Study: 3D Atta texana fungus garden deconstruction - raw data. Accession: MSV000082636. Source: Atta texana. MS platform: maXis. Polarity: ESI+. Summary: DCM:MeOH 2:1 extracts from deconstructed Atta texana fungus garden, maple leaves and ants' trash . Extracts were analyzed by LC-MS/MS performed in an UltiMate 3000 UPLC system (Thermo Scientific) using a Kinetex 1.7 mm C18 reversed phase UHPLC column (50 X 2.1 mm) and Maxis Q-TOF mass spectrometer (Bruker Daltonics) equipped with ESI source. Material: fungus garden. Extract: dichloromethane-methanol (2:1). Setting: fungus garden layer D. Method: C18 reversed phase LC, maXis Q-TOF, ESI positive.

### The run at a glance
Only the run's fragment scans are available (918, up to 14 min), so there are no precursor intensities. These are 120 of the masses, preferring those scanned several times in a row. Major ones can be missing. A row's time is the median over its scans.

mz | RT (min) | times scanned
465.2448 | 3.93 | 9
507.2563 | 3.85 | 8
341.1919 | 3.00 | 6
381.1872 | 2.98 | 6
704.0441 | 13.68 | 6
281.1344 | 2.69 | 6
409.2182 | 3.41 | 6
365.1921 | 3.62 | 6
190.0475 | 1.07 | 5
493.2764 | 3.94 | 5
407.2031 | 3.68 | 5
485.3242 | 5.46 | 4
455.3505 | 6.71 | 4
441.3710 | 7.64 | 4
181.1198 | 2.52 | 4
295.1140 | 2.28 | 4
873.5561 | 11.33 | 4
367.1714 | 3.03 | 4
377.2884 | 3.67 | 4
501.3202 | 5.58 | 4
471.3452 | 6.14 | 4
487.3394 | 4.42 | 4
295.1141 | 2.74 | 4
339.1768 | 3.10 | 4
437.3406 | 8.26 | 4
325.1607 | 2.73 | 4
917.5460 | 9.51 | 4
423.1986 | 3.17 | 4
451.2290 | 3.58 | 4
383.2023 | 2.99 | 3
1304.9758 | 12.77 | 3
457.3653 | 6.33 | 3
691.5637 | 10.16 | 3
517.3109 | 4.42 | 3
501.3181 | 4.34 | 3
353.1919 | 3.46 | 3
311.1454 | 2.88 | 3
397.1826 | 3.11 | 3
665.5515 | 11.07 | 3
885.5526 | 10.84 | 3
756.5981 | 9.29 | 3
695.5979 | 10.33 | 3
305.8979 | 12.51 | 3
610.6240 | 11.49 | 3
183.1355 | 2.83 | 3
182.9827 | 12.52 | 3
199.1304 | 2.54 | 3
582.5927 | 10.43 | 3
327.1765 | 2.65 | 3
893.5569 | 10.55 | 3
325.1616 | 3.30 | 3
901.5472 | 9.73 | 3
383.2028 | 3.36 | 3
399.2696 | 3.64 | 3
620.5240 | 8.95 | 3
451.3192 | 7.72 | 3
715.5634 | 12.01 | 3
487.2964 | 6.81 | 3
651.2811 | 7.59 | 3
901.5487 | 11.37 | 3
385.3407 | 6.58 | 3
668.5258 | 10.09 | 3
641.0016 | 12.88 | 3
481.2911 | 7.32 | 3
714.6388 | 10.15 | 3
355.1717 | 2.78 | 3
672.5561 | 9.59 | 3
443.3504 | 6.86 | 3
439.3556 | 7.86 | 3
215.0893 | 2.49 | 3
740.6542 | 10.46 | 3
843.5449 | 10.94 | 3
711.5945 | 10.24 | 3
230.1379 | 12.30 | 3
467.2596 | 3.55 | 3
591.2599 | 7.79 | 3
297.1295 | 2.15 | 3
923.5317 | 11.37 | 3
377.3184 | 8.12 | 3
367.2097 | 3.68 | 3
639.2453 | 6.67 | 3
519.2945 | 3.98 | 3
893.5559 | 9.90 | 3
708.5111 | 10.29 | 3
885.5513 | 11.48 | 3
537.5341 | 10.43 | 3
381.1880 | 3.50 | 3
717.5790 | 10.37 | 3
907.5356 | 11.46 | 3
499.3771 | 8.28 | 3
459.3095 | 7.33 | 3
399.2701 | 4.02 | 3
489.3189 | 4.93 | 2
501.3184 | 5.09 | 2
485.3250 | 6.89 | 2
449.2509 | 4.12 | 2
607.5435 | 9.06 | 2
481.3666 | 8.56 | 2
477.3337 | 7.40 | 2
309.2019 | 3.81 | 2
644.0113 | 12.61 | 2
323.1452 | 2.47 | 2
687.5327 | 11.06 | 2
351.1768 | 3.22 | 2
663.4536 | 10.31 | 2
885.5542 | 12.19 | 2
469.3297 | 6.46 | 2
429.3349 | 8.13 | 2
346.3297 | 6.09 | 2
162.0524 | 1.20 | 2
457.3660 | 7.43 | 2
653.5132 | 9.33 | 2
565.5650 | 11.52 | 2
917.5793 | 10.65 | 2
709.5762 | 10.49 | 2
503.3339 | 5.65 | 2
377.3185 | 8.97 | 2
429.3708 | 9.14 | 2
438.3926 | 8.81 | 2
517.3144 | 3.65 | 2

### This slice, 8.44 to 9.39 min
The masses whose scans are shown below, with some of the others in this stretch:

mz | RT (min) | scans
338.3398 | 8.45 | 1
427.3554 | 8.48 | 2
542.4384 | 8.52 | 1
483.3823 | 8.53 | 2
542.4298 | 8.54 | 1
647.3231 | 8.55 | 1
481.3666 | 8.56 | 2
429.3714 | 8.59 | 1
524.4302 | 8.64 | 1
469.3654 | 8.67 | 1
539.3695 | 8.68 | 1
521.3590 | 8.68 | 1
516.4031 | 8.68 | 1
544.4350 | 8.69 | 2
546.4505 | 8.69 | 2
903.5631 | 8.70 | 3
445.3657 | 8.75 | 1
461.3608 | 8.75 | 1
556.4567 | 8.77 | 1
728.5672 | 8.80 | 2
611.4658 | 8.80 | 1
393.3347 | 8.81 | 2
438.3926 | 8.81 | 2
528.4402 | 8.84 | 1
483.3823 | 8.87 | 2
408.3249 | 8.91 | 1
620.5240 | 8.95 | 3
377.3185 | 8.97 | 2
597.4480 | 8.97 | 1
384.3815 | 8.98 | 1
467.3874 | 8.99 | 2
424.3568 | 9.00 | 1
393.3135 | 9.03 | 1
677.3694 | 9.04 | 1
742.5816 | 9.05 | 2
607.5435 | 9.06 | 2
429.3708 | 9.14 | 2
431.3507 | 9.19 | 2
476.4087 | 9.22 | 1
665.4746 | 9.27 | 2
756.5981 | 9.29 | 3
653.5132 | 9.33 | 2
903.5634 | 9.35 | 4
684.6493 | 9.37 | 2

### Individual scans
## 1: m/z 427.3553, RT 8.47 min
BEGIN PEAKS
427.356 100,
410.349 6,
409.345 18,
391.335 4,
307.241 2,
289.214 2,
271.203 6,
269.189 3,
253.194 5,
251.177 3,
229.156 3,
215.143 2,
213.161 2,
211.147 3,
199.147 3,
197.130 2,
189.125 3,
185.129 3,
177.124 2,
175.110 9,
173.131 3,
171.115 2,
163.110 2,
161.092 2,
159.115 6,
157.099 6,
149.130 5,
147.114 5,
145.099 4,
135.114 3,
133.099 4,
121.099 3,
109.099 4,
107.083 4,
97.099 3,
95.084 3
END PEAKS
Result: Composition C29H47O2+; not identified further. This scan alone may not settle the call.

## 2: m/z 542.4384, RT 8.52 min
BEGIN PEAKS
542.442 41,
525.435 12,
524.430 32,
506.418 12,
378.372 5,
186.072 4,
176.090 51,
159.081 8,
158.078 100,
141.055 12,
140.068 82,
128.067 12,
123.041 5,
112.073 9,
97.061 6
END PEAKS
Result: Neutral losses: 2 H2O to 506.418. Small ions: 141.055 C7H9O3+. No confident formula. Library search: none.

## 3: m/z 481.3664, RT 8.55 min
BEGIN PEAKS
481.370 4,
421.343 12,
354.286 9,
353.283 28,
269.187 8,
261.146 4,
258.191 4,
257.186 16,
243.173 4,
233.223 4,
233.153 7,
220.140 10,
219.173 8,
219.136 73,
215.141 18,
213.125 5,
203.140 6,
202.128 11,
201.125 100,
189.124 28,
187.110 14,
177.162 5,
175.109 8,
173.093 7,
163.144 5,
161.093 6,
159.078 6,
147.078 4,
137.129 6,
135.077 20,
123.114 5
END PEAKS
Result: Best ion formula, uncertain: C32H49O3+. This scan alone may not settle the call. Much of the strong signal is not assigned to this ion.

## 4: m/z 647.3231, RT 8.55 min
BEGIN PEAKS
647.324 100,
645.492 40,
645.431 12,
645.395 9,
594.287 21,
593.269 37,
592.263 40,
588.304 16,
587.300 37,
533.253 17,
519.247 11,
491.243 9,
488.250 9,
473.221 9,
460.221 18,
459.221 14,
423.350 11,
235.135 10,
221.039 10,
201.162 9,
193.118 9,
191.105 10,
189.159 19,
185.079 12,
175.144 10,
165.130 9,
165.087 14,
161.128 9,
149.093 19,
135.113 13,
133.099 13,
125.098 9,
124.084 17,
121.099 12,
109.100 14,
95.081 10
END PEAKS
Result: Small ions: 161.128 C7H17N2O2+, 135.113 C5H15N2O2+. No confident formula. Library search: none.

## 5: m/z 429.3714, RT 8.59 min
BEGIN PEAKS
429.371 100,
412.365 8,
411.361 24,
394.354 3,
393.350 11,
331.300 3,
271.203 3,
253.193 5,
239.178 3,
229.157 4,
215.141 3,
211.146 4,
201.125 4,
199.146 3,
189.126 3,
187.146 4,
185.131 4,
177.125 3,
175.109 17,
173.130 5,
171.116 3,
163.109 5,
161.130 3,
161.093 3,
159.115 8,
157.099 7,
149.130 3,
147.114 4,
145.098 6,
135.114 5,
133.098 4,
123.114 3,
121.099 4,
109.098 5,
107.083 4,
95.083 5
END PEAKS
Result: Composition C29H49O2+; not identified further. This scan alone may not settle the call.

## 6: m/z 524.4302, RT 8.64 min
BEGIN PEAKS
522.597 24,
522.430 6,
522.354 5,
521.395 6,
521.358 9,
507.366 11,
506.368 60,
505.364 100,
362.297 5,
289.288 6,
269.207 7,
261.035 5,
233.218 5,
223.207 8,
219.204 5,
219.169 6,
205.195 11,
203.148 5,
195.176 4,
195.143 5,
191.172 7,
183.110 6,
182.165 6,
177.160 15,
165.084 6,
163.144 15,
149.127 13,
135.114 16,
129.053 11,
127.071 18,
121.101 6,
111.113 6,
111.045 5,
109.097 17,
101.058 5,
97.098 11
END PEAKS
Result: Small ions: 163.144 C7H19N2O2+. No confident formula. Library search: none.

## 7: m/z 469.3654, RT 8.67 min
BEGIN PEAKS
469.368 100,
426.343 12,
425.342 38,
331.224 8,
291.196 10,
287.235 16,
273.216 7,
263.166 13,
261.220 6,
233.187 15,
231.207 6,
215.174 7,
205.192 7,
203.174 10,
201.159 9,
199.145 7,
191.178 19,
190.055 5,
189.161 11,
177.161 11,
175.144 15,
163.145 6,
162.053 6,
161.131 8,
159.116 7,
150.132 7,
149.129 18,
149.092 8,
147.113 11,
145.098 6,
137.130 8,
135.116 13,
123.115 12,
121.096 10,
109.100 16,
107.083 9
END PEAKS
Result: Composition C31H49O3+; not identified further. This scan alone may not settle the call.

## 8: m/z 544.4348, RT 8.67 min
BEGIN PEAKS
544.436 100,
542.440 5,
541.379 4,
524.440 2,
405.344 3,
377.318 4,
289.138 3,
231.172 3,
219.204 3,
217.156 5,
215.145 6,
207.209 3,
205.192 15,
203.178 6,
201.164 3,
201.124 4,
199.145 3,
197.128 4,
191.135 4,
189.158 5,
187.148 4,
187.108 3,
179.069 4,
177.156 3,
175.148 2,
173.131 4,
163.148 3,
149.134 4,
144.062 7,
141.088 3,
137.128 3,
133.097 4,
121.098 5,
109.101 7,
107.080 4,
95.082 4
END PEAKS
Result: Best ion formula, uncertain: C34H58NO4+.

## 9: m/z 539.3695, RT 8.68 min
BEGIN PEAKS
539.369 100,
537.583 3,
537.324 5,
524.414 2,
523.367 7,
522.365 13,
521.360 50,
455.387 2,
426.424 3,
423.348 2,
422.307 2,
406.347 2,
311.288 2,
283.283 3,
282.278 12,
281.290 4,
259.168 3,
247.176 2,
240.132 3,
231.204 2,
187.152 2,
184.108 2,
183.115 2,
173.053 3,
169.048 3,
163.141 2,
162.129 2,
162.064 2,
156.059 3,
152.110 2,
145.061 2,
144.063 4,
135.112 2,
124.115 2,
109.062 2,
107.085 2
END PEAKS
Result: Best ion formula, uncertain: C32H52NaO5+. This scan alone may not settle the call.
Fragment ions:
- 107.085 C8H11+
- 109.062 C5H10NaO+
- 145.061 C8H10NaO+
- 169.048 C6H10NaO4+
- 259.168 C17H23O2+
- 423.348 C26H47O4+
- 521.360 C32H50NaO4+
- 539.369 C32H52NaO5+ precursor

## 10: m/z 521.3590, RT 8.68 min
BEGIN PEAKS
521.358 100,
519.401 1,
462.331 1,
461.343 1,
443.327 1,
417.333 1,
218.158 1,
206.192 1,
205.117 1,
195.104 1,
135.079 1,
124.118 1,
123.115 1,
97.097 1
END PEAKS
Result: C32H50NaO4+; most likely C32H50O4 as [M+Na]+. No structure assigned.

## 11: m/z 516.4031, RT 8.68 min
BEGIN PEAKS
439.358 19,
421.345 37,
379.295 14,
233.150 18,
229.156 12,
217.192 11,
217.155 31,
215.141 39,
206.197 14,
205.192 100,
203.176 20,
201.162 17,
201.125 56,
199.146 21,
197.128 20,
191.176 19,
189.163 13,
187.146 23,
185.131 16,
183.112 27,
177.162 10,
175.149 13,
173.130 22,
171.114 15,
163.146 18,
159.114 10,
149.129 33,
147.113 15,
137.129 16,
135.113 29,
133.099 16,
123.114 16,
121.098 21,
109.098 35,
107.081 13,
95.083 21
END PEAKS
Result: Appears at about the same time as scan 10, and the two masses fit one molecule, C32H50O4, as [M+Na]+ there and [M+NH4]+ here. The ion is then C32H54NO4+.

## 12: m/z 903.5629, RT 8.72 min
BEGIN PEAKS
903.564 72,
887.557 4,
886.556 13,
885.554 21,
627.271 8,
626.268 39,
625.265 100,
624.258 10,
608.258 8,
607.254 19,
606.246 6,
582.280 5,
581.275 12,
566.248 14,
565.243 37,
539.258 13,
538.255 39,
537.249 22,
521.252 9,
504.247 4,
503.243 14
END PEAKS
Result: [M+H]+ of C55H74N4O7; a weak lead is C=Cc1c(C)c2cc3nc(c4c5nc(cc6[nH]c(cc1[nH]2)c(C)c6CC)C(C)=C5C(=O)OC4(O)C(=O)OC)C(CCC(=O)OCC=C(C)CCCC(C)CCCC(C)CCCC(C)C)C3C or something close to it. This scan alone may not settle the call.
Fragment ions:
- 537.249 C32H33N4O4+
- 538.255 C29H36N3O7+
- 565.243 C33H33N4O5+
- 581.275 C34H37N4O5+
- 606.246 C37H36NO7+
- 607.254 C35H35N4O6+
- 624.258 C35H36N4O7+•
- 625.265 C35H37N4O7+
- 885.554 C55H73N4O6+
- 886.556 C55H74N4O6+•
- 903.564 C55H75N4O7+ precursor

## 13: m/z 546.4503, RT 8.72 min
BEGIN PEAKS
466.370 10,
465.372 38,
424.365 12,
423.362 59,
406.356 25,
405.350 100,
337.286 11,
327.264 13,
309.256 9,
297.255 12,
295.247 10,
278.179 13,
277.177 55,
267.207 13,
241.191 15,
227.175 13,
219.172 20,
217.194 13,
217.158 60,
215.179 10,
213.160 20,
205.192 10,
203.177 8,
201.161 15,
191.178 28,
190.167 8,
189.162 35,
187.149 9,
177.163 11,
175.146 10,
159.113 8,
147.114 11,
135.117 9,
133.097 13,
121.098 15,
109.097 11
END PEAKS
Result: C34H60NO4+; most likely C34H56O4 as [M+NH4]+. No structure assigned. Much of the strong signal is not assigned to this ion.

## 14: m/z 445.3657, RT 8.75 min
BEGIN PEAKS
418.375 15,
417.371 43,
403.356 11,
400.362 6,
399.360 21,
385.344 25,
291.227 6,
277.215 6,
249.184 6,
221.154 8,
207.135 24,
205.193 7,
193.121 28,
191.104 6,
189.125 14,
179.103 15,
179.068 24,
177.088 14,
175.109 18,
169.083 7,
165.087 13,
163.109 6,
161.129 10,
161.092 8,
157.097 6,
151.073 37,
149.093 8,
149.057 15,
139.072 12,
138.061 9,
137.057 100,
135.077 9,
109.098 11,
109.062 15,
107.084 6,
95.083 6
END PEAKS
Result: Best ion formula, uncertain: C29H49O3+. This scan alone may not settle the call. Much of the strong signal is not assigned to this ion.

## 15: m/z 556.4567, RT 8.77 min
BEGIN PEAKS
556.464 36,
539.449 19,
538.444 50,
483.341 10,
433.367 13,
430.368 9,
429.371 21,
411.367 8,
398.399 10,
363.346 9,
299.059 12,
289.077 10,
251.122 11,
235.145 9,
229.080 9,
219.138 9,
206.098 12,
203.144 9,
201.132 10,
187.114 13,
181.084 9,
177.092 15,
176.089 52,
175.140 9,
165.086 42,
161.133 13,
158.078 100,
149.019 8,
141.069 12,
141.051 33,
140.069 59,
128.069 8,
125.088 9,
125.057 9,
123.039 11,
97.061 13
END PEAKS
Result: Best ion formula, uncertain: C32H62NO6+. Much of the strong signal is not assigned to this ion.

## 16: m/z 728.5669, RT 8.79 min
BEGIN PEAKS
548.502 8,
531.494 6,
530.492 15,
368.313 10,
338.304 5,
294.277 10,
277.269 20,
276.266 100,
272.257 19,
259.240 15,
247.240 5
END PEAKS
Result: Composition C41H78NO9+; not identified further. This scan alone may not settle the call.

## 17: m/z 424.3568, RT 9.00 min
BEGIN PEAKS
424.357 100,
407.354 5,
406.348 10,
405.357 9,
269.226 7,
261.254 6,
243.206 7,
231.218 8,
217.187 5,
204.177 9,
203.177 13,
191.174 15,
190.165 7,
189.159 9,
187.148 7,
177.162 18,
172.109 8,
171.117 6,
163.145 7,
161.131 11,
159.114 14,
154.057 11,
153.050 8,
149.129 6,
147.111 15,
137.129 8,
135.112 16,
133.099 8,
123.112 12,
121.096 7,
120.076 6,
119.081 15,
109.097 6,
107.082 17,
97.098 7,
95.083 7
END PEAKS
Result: Composition C29H46NO+; not identified further. This scan alone may not settle the call.

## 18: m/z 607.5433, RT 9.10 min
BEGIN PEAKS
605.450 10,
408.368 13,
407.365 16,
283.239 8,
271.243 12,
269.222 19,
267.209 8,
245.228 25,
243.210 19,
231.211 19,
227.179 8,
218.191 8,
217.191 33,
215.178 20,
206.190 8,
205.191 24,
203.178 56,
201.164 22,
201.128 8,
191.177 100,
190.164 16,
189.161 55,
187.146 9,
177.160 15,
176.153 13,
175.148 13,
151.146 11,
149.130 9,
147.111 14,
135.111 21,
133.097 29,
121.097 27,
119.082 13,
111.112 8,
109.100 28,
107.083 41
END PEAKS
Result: C42H71O2+; most likely C42H70O2 as [M+H]+. No structure assigned. Much of the strong signal is not assigned to this ion.

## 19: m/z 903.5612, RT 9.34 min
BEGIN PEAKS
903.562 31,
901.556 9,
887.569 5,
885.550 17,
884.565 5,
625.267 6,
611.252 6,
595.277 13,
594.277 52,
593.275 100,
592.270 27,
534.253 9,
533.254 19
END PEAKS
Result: C55H75N4O7+; most likely C55H74N4O7 as [M+H]+. No structure assigned.
Fragment ions:
- 592.270 C37H38NO6+
- 593.275 C35H37N4O5+
- 611.252 C34H35N4O7+
- 625.267 C35H37N4O7+
- 885.550 C55H73N4O6+
- 903.562 C55H75N4O7+ precursor

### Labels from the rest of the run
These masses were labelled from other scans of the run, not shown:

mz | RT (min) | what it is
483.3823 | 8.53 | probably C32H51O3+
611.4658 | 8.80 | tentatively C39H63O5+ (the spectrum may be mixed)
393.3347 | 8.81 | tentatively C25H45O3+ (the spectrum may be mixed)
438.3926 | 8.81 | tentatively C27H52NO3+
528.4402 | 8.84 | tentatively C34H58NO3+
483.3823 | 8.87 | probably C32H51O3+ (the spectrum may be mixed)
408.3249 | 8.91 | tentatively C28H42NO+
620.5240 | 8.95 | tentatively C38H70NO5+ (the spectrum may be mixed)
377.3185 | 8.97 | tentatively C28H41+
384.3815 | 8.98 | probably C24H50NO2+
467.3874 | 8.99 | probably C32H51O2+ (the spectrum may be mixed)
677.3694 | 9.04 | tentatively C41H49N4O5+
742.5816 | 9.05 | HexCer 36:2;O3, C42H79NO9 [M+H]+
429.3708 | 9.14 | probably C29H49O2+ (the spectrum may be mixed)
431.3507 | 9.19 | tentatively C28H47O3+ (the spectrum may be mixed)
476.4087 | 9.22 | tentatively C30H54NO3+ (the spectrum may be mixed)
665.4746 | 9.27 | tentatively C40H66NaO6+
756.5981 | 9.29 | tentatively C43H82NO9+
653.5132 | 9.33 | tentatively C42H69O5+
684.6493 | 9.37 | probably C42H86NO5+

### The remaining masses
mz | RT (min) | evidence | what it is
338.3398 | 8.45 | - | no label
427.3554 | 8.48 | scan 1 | probably C29H47O2+
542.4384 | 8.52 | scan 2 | no label
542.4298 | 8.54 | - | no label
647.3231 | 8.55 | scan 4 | no label
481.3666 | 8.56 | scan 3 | tentatively C32H49O3+ (the spectrum may be mixed)
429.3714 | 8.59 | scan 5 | probably C29H49O2+
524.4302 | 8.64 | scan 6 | no label
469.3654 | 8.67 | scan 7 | probably C31H49O3+
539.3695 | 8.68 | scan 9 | tentatively C32H52NaO5+
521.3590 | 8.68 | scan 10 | probably C32H50O4 [M+Na]+
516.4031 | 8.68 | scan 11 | tentatively C32H54NO4+ (the spectrum may be mixed)
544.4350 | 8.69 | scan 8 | tentatively C34H58NO4+
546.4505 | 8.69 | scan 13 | probably C34H56O4 [M+NH4]+ (the spectrum may be mixed)
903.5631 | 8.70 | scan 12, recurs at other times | tentatively C=Cc1c(C)c2cc3nc(c4c5nc(cc6[nH]c(cc1[nH]2)c(C)c6CC)C(C)=C5C(=O)OC4(O)C(=O)OC)C(CCC(=O)OCC=C(C)CCCC(C)CCCC(C)CCCC(C)C)C3C or an isomer, C55H74N4O7 [M+H]+ (perhaps background, or a peak's tail)
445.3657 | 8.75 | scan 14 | tentatively C29H49O3+ (the spectrum may be mixed)
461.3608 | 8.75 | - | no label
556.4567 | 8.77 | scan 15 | tentatively C32H62NO6+ (the spectrum may be mixed)
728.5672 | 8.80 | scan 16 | probably C41H78NO9+
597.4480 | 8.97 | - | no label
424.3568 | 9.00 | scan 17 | probably C29H46NO+
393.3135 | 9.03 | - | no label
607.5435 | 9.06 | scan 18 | probably C42H70O2 [M+H]+ (the spectrum may be mixed)
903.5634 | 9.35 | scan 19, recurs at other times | probably C55H74N4O7 [M+H]+ (perhaps background, or a peak's tail)